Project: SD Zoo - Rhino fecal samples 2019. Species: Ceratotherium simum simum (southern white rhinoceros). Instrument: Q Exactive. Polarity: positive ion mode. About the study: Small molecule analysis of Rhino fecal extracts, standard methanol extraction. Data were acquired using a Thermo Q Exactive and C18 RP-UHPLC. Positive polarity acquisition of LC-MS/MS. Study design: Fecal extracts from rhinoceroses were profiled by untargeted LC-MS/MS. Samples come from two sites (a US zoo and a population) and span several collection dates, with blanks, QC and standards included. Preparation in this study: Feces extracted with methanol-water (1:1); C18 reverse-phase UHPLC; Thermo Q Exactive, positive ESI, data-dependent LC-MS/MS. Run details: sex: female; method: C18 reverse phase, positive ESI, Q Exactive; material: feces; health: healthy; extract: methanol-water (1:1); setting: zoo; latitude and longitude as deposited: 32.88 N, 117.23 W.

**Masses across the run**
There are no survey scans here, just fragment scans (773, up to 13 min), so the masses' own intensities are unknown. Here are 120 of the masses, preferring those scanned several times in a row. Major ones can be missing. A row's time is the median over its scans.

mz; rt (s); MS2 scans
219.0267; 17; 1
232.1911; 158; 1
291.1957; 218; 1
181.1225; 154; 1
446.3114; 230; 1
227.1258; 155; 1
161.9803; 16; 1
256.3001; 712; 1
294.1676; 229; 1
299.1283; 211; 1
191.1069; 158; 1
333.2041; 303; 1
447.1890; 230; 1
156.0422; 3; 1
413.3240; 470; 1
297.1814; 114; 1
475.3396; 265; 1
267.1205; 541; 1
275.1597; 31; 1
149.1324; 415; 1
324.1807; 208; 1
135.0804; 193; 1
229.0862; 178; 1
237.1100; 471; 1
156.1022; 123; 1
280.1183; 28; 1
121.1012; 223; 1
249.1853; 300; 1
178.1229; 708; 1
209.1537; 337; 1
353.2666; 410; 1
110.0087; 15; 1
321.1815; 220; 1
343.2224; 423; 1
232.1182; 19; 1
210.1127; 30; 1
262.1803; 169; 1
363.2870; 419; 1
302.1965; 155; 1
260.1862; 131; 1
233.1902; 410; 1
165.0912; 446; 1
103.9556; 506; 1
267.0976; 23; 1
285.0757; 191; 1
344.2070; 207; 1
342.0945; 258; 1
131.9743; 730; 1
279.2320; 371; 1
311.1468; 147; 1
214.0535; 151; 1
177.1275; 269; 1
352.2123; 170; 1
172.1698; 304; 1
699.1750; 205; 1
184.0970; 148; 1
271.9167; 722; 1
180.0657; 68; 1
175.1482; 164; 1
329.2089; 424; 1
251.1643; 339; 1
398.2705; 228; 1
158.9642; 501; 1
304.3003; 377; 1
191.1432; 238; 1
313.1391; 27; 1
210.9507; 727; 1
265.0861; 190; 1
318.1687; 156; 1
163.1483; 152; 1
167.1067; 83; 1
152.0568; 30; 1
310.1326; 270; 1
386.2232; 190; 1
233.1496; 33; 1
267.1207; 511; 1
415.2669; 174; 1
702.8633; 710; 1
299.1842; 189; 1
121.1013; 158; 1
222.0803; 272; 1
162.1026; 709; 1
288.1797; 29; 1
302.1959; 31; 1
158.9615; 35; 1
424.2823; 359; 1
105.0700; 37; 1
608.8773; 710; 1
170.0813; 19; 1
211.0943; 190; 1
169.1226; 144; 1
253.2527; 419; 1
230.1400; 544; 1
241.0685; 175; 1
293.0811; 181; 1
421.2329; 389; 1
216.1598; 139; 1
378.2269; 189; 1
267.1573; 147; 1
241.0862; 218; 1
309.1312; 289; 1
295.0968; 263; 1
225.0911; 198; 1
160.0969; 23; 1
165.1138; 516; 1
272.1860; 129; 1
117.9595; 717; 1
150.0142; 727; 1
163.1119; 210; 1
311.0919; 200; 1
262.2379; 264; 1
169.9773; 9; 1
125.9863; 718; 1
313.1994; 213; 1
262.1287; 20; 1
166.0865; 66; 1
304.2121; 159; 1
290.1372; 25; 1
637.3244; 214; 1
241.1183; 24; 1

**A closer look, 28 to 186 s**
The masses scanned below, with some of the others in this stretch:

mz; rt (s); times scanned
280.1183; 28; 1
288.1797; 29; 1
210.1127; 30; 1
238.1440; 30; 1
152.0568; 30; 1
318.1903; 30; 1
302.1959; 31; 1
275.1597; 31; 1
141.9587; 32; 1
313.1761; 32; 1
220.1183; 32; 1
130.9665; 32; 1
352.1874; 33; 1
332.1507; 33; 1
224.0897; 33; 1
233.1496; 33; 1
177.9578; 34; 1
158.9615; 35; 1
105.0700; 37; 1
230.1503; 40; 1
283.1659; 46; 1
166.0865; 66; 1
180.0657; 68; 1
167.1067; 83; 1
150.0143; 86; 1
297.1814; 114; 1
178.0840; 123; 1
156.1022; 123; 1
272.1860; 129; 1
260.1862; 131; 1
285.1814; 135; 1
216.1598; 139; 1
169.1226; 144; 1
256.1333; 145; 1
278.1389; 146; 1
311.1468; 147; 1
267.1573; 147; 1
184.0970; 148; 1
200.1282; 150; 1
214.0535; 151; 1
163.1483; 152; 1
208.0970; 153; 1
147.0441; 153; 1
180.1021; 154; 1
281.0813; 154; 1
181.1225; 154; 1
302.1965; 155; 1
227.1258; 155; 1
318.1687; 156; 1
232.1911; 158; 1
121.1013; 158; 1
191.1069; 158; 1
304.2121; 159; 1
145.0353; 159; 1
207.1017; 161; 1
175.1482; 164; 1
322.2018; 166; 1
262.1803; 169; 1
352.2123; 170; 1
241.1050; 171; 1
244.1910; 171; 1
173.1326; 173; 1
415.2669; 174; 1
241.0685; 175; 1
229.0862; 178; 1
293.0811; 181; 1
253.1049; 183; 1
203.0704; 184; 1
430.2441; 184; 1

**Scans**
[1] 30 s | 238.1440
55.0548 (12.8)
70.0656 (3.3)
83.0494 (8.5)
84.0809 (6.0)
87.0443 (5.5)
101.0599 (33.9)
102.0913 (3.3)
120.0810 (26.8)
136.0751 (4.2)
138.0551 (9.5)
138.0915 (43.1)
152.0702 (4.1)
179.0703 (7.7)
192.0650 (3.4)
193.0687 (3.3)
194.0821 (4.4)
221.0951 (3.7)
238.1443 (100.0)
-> C13H20NO3+; most likely C13H19NO3 as [M+H]+. No structure assigned.
Possible structures for C13H19NO3 [M+H]+ (probability): 7-Angelylretronecine, CC=C(C)C(=O)OC1CCN2CC=C(CO)C12: 0.38; CC=C(C)C(=O)OCC1=CCN2CCC(O)C12: 0.07; CC=C(C)C(=O)OCC1=CCN2CC(O)CC12: 0.06; CC=C(C)C(=O)OC1CC2C(CO)=CCN2C1: 0.05; not listed: 0.44
Annotated peaks: 55.0548 = C4H7+; 70.0656 = C4H8N+; 83.0494 = C5H7O+; 84.0809 = C5H10N+; 87.0443 = C4H7O2+; 101.0599 = C5H9O2+; 102.0913 = C5H12NO+; 120.0810 = C8H10N+; 136.0751 = C8H10NO+; 138.0551 = C7H8NO2+; 138.0915 = C8H12NO+; 152.0702 = C8H10NO2+; 179.0703 = C10H11O3+; 194.0821 = C10H12NO3+; 238.1443 = C13H20NO3+ precursor

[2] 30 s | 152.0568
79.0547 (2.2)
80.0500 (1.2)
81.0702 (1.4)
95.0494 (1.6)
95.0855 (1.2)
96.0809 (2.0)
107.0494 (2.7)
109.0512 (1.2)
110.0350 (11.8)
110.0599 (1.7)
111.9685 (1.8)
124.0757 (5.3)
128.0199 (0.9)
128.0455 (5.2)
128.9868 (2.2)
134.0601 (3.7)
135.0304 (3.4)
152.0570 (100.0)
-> Ion formula C5H6N5O+; adduct and structure open.

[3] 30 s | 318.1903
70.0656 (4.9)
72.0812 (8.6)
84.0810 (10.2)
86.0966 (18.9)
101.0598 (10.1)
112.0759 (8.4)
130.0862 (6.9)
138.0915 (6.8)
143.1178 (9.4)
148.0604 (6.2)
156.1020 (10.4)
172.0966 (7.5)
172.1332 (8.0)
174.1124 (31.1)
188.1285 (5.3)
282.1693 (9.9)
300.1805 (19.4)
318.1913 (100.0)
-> Ion formula probably C15H28NO6+.
Annotated peaks: 70.0656 = C4H8N+; 72.0812 = C4H10N+; 84.0810 = C5H10N+; 86.0966 = C5H12N+; 101.0598 = C5H9O2+; 112.0759 = C6H10NO+; 130.0862 = C6H12NO2+; 138.0915 = C8H12NO+; 148.0604 = C5H10NO4+; 156.1020 = C8H14NO2+; 172.0966 = C8H14NO3+; 172.1332 = C9H18NO2+; 174.1124 = C8H16NO3+; 188.1285 = C9H18NO3+; 300.1805 = C15H26NO5+; 318.1913 = C15H28NO6+ precursor

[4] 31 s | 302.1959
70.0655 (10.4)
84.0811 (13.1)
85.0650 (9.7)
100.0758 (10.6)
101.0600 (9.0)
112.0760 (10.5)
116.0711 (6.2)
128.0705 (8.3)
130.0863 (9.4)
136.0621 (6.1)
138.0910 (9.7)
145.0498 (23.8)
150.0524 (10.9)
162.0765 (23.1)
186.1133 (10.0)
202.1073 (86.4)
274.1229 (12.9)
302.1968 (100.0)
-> C15H28NO5+; most likely C15H27NO5 as [M+H]+. No structure assigned.
Annotated peaks: 70.0655 = C4H8N+; 84.0811 = C5H10N+; 85.0650 = C5H9O+; 100.0758 = C5H10NO+; 101.0600 = C5H9O2+; 112.0760 = C6H10NO+; 116.0711 = C5H10NO2+; 128.0705 = C6H10NO2+; 130.0863 = C6H12NO2+; 138.0910 = C8H12NO+; 145.0498 = C6H9O4+; 162.0765 = C6H12NO4+; 186.1133 = C9H16NO3+; 202.1073 = C9H16NO4+; 302.1968 = C15H28NO5+ precursor

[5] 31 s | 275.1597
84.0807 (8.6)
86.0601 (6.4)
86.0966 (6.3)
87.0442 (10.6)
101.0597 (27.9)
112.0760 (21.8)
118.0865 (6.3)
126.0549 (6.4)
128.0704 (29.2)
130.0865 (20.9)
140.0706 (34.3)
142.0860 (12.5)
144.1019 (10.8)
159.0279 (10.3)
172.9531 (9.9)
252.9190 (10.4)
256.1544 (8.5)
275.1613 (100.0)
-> Fragments with one fitting formula: 144.1019 C7H14NO2+, 142.0860 C7H12NO2+, 140.0706 C7H10NO2+, 130.0865 C6H12NO2+, 128.0704 C6H10NO2+, 126.0549 C6H8NO2+, 118.0865 C5H12NO2+, 112.0760 C6H10NO+, 101.0597 C5H9O2+, 87.0442 C4H7O2+, 86.0966 C5H12N+, 86.0601 C4H8NO+, 84.0807 C5H10N+. Formula candidates: C12H23N2O5+, score 0.11. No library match.

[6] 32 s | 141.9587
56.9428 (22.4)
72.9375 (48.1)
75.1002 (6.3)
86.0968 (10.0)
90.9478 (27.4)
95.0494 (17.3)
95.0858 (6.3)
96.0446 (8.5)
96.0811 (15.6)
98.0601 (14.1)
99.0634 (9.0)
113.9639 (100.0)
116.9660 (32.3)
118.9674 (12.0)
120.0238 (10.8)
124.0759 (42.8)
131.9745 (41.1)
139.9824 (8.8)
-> Reads as iron adduct ion (FeC3H4NO2+).

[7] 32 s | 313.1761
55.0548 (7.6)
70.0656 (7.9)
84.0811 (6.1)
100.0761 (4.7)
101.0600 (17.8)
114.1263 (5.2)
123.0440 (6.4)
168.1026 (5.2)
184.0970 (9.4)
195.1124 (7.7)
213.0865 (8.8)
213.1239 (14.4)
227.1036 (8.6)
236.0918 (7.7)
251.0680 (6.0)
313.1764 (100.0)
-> Ion formula C15H25N2O5+; adduct and structure open. This scan alone may not settle the call.
Annotated peaks: 55.0548 = C4H7+; 70.0656 = C4H8N+; 84.0811 = C5H10N+; 100.0761 = C5H10NO+; 101.0600 = C5H9O2+; 123.0440 = C7H7O2+; 168.1026 = C9H14NO2+; 184.0970 = C9H14NO3+; 195.1124 = C10H15N2O2+; 213.0865 = C9H13N2O4+; 213.1239 = C10H17N2O3+; 227.1036 = C10H15N2O4+; 236.0918 = C12H14NO4+; 313.1764 = C15H25N2O5+ precursor

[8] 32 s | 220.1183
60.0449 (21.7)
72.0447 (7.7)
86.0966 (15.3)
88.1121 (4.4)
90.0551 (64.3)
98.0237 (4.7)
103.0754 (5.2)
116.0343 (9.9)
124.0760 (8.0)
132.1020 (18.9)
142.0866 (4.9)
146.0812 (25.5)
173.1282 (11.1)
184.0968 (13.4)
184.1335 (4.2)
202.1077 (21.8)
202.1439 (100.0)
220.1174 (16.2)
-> [M+H]+ of C9H17NO5, probably pantothenic acid, CC(C)(CO)C(O)C(=O)NCCC(=O)O.
Possible structures for C9H17NO5 [M+H]+ (probability): pantothenic acid, CC(C)(CO)C(O)C(=O)NCCC(=O)O: 0.82; not listed: 0.18
Annotated peaks: 60.0449 = C2H6NO+; 72.0447 = C3H6NO+; 86.0966 = C5H12N+; 88.1121 = C5H14N+; 90.0551 = C3H8NO2+; 98.0237 = C4H4NO2+; 103.0754 = C5H11O2+; 116.0343 = C4H6NO3+; 124.0760 = C7H10NO+; 132.1020 = C6H14NO2+; 142.0866 = C7H12NO2+; 146.0812 = C6H12NO3+; 184.0968 = C9H14NO3+; 202.1077 = C9H16NO4+; 220.1174 = C9H18NO5+ precursor

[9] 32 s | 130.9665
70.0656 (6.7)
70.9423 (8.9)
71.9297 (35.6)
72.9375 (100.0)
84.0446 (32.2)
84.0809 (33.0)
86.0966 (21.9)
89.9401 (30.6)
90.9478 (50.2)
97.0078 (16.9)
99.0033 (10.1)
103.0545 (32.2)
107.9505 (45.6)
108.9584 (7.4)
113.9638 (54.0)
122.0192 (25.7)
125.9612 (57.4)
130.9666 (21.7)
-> Likely inorganic or metal-containing ion.

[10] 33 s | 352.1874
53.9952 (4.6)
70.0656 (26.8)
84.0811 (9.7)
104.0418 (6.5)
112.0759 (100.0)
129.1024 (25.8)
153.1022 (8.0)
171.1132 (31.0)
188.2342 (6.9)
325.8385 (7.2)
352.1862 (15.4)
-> Ion formula probably C17H26N3O5+.
Annotated peaks: 70.0656 = C4H8N+; 84.0811 = C5H10N+; 112.0759 = C6H10NO+; 129.1024 = C6H13N2O+; 153.1022 = C8H13N2O+; 171.1132 = C8H15N2O2+; 352.1862 = C17H26N3O5+ precursor

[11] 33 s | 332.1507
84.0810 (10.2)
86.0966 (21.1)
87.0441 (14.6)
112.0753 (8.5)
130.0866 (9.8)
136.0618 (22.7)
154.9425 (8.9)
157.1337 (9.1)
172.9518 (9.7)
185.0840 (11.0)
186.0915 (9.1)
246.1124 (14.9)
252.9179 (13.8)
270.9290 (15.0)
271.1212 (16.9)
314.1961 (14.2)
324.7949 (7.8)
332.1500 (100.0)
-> Ion formula probably C18H22NO5+. This scan alone may not settle the call.
Annotated peaks: 84.0810 = C5H10N+; 86.0966 = C5H12N+; 87.0441 = C4H7O2+; 112.0753 = C6H10NO+; 130.0866 = C6H12NO2+; 185.0840 = C12H11NO+•; 186.0915 = C12H12NO+; 246.1124 = C14H16NO3+; 271.1212 = C16H17NO3+•; 332.1500 = C18H22NO5+ precursor

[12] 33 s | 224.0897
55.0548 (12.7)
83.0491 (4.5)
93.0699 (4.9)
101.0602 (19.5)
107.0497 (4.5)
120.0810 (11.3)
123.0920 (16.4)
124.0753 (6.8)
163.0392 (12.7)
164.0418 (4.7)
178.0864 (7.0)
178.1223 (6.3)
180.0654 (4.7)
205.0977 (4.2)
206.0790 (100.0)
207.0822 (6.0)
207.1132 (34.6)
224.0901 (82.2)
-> Ion formula C9H15NNaO4+; adduct and structure open. This ion alone may not settle the call.
Annotated peaks: 55.0548 = C4H7+; 83.0491 = C5H7O+; 93.0699 = C7H9+; 101.0602 = C5H9O2+; 107.0497 = C7H7O+; 120.0810 = C8H10N+; 124.0753 = C7H10NO+; 206.0790 = C9H13NNaO3+; 224.0901 = C9H15NNaO4+ precursor

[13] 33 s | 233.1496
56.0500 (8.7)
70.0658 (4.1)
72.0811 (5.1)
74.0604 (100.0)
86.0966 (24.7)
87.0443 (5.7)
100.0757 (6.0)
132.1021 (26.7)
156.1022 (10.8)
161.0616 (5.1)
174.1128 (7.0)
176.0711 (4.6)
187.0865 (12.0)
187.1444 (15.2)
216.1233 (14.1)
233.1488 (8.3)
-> C10H21N2O4+; most likely C10H20N2O4 as [M+H]+. No structure assigned. Likely class: Carboxylic acids and derivatives.
Annotated peaks: 56.0500 = C3H6N+; 70.0658 = C4H8N+; 72.0811 = C4H10N+; 74.0604 = C3H8NO+; 86.0966 = C5H12N+; 87.0443 = C4H7O2+; 100.0757 = C5H10NO+; 132.1021 = C6H14NO2+; 156.1022 = C8H14NO2+; 174.1128 = C8H16NO3+; 187.1444 = C9H19N2O2+; 216.1233 = C10H18NO4+; 233.1488 = C10H21N2O4+ precursor

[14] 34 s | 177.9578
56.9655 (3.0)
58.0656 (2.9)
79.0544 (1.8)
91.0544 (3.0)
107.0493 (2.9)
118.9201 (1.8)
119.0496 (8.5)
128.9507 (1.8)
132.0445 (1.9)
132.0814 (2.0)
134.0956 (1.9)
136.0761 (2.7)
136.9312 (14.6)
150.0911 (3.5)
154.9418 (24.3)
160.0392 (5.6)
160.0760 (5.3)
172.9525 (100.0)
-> Likely inorganic or metal-containing ion.

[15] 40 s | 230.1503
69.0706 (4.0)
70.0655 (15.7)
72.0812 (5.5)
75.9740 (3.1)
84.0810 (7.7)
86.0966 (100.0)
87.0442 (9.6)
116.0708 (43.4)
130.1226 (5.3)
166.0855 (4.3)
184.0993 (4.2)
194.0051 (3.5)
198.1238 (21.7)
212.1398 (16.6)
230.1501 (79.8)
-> Ion formula C10H20N3O3+; adduct and structure open. Likely class: Carboxylic acids and derivatives.
Annotated peaks: 70.0655 = C4H8N+; 72.0812 = C4H10N+; 84.0810 = C5H10N+; 86.0966 = C5H12N+; 87.0442 = C4H7O2+; 116.0708 = C5H10NO2+; 130.1226 = C7H16NO+; 198.1238 = C9H16N3O2+; 212.1398 = C10H18N3O2+; 230.1501 = C10H20N3O3+ precursor

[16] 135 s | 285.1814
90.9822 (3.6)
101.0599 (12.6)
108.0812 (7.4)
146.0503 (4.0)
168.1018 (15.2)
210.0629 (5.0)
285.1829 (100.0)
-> Ion formula C14H25N2O4+; adduct and structure open. This ion alone may not settle the call.
Annotated peaks: 101.0599 = C5H9O2+; 108.0812 = C7H10N+; 168.1018 = C9H14NO2+; 285.1829 = C14H25N2O4+ precursor

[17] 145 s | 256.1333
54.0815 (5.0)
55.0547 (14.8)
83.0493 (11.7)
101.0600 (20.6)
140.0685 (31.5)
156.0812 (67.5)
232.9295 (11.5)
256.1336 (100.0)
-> C16H18NO2+; most likely C16H18NO2 as [M]+. No structure assigned. Likely class: Pyridines and derivatives.
Possible structures for C16H18NO2 [M]+ (probability): O=C(O)CCCC[n+]1ccc(-c2ccccc2)cc1 (in silico): 0.18; O=C(O)CCCC[n+]1cccc(-c2ccccc2)c1 (in silico): 0.03; not listed: 0.79
Annotated peaks: 55.0547 = C4H7+; 83.0493 = C5H7O+; 101.0600 = C5H9O2+; 156.0812 = C11H10N+; 256.1336 = C16H18NO2+ precursor

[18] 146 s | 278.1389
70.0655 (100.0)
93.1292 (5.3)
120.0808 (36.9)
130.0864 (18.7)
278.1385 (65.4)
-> Ion formula C15H20NO4+; adduct and structure open.
Annotated peaks: 70.0655 = C4H8N+; 120.0808 = C8H10N+; 130.0864 = C6H12NO2+; 278.1385 = C15H20NO4+ precursor

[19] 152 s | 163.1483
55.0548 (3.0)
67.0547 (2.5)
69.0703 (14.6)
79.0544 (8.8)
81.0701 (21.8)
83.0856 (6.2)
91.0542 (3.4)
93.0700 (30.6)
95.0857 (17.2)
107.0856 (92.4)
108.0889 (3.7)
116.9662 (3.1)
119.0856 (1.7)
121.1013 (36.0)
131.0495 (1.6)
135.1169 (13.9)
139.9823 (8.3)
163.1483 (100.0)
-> Ion formula C12H19+; adduct and structure open.
Annotated peaks: 69.0703 = C5H9+; 79.0544 = C6H7+; 81.0701 = C6H9+; 83.0856 = C6H11+; 93.0700 = C7H9+; 95.0857 = C7H11+; 107.0856 = C8H11+; 121.1013 = C9H13+; 135.1169 = C10H15+; 163.1483 = C12H19+ precursor

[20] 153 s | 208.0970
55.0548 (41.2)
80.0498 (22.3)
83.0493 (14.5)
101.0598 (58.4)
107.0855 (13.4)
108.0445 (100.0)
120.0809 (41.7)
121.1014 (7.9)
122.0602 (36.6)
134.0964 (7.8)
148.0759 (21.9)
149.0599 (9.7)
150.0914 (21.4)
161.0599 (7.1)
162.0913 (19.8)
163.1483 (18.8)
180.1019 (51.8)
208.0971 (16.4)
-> Ion formula C11H14NO3+; adduct and structure open.
Possible structures (probability): 5-[2-formyl-5-(hydroxymethyl)pyrrol-1-yl]pentanoic acid, O=Cc1ccc(CO)n1CCCCC(=O)O as [M+H-H2O]+ (in silico): 0.06; CC(C)C1C(=O)OCc2ccc(C=O)n21 as [M+H]+: 0.06; CC(CC(=O)O)Cn1c(C=O)ccc1CO as [M+H-H2O]+ (in silico): 0.03; not listed: 0.85
Annotated peaks: 55.0548 = C4H7+; 80.0498 = C5H6N+; 83.0493 = C5H7O+; 101.0598 = C5H9O2+; 107.0855 = C8H11+; 108.0445 = C6H6NO+; 120.0809 = C8H10N+; 121.1014 = C9H13+; 122.0602 = C7H8NO+; 134.0964 = C9H12N+; 148.0759 = C9H10NO+; 149.0599 = C9H9O2+; 150.0914 = C9H12NO+; 161.0599 = C10H9O2+; 162.0913 = C10H12NO+; 180.1019 = C10H14NO2+; 208.0971 = C11H14NO3+ precursor

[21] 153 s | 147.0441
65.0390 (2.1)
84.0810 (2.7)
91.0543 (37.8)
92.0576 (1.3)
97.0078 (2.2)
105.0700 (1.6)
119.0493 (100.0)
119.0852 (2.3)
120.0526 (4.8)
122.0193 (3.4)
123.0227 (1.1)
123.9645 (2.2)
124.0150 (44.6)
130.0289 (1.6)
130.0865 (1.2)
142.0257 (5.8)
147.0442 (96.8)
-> Ion formula C9H7O2+; adduct and structure open.
Annotated peaks: 91.0543 = C7H7+; 119.0493 = C8H7O+; 147.0442 = C9H7O2+ precursor

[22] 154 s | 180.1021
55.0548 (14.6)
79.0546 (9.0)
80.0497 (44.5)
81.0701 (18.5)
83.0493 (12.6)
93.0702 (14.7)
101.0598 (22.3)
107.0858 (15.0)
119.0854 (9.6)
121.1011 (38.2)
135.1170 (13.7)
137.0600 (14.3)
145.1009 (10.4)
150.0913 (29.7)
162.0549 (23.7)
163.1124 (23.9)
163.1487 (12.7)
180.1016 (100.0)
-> Ion formula C10H14NO2+; adduct and structure open.
Annotated peaks: 55.0548 = C4H7+; 79.0546 = C6H7+; 80.0497 = C5H6N+; 81.0701 = C6H9+; 83.0493 = C5H7O+; 93.0702 = C7H9+; 101.0598 = C5H9O2+; 107.0858 = C8H11+; 119.0854 = C9H11+; 121.1011 = C9H13+; 137.0600 = C8H9O2+; 150.0913 = C9H12NO+; 180.1016 = C10H14NO2+ precursor

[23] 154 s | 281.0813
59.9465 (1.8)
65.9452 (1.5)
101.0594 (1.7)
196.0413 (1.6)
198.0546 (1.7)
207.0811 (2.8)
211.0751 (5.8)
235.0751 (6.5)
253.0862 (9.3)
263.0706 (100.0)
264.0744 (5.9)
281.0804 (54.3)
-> Ion formula C17H13O4+; adduct and structure open.
Annotated peaks: 211.0751 = C14H11O2+; 235.0751 = C16H11O2+; 253.0862 = C16H13O3+; 263.0706 = C17H11O3+; 281.0804 = C17H13O4+ precursor

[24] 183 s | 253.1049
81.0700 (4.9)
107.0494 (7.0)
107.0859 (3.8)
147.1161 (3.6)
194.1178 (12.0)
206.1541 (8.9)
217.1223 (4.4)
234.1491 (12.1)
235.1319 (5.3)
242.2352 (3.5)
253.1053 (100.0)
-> Ion formula probably C11H18NaO5+. The call may need more than this one scan.

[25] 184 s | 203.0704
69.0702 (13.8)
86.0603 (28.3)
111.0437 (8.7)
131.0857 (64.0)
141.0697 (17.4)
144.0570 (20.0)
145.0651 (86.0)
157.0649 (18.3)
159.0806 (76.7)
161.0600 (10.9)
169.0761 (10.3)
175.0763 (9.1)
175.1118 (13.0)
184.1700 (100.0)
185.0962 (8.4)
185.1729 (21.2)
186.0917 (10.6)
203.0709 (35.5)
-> Ion formula C12H11O3+; adduct and structure open.
Annotated peaks: 111.0437 = C6H7O2+; 131.0857 = C10H11+; 141.0697 = C11H9+; 144.0570 = C10H8O+•; 145.0651 = C10H9O+; 157.0649 = C11H9O+; 159.0806 = C11H11O+; 161.0600 = C10H9O2+; 175.0763 = C11H11O2+; 203.0709 = C12H11O3+ precursor

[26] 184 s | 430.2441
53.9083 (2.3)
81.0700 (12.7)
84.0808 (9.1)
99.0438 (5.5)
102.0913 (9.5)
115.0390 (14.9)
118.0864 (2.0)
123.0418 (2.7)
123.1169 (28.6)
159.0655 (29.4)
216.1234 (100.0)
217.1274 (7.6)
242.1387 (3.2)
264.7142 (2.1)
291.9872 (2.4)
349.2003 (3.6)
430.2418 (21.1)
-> [M+H]+ of C21H35NO8, probably COC(=O)CCC(=O)OCCN1C(C)(C)CC(OC(=O)CCC(=O)OC)CC1(C)C. Likely class: Carboxylic acids and derivatives.
Possible structures for C21H35NO8 [M+H]+ (probability): COC(=O)CCC(=O)OCCN1C(C)(C)CC(OC(=O)CCC(=O)OC)CC1(C)C: 0.78; not listed: 0.22
Annotated peaks: 81.0700 = C6H9+; 84.0808 = C5H10N+ tetrahydropyridinium (piperidine type); 99.0438 = C5H7O2+; 102.0913 = C5H12NO+; 115.0390 = C5H7O3+; 123.1169 = C9H15+; 159.0655 = C7H11O4+; 216.1234 = C10H18NO4+; 430.2418 = C21H36NO8+ precursor

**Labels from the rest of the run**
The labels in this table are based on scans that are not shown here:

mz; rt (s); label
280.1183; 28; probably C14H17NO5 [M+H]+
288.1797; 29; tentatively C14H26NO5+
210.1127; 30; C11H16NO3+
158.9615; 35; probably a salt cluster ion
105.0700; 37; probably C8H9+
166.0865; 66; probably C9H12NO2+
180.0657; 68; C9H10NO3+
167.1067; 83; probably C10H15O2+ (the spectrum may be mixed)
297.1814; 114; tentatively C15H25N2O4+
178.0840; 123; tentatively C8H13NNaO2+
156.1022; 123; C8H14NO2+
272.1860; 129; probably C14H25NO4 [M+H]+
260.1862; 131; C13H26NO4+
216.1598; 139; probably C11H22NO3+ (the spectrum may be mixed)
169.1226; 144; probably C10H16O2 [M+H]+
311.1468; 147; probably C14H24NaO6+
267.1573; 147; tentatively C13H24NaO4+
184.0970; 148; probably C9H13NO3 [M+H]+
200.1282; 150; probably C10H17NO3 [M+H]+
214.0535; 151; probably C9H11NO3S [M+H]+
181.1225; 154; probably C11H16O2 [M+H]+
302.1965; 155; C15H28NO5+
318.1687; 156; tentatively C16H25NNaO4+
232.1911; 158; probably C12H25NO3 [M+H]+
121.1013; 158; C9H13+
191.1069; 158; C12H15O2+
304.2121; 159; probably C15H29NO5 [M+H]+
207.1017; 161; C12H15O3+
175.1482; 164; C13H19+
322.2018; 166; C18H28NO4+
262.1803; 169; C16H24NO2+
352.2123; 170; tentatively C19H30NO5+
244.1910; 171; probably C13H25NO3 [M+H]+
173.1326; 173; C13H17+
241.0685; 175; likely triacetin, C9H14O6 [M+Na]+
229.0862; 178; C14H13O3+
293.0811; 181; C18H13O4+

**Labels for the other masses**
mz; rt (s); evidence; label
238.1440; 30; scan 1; probably C13H19NO3 [M+H]+
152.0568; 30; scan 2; probably C5H6N5O+
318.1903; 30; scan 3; tentatively C15H28NO6+
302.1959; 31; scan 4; probably C15H27NO5 [M+H]+
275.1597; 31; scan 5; no label
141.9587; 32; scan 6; probably an iron adduct ion
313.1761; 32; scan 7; probably C15H25N2O5+
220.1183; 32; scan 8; likely pantothenic acid, C9H17NO5 [M+H]+
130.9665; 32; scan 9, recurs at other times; probably an inorganic or metal-containing ion (perhaps background, or a peak's tail)
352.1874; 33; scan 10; tentatively C17H26N3O5+
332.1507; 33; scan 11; tentatively C18H22NO5+
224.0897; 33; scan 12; probably C9H15NNaO4+
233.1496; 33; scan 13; probably C10H20N2O4 [M+H]+
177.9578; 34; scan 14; probably an inorganic or metal-containing ion
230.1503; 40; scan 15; C10H20N3O3+
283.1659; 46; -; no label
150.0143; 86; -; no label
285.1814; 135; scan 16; probably C14H25N2O4+
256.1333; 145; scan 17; probably C16H18NO2 [M]+
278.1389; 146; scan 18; C15H20NO4+
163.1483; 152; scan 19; C12H19+
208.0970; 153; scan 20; C11H14NO3+
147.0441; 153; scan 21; C9H7O2+
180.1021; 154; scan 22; C10H14NO2+
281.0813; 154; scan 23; C17H13O4+
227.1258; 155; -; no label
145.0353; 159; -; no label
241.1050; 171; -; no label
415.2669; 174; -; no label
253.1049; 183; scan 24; tentatively C11H18NaO5+
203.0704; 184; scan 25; C12H11O3+
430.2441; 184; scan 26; likely COC(=O)CCC(=O)OCCN1C(C)(C)CC(OC(=O)CCC(=O)OC)CC1(C)C, C21H35NO8 [M+H]+, usually a lab contaminant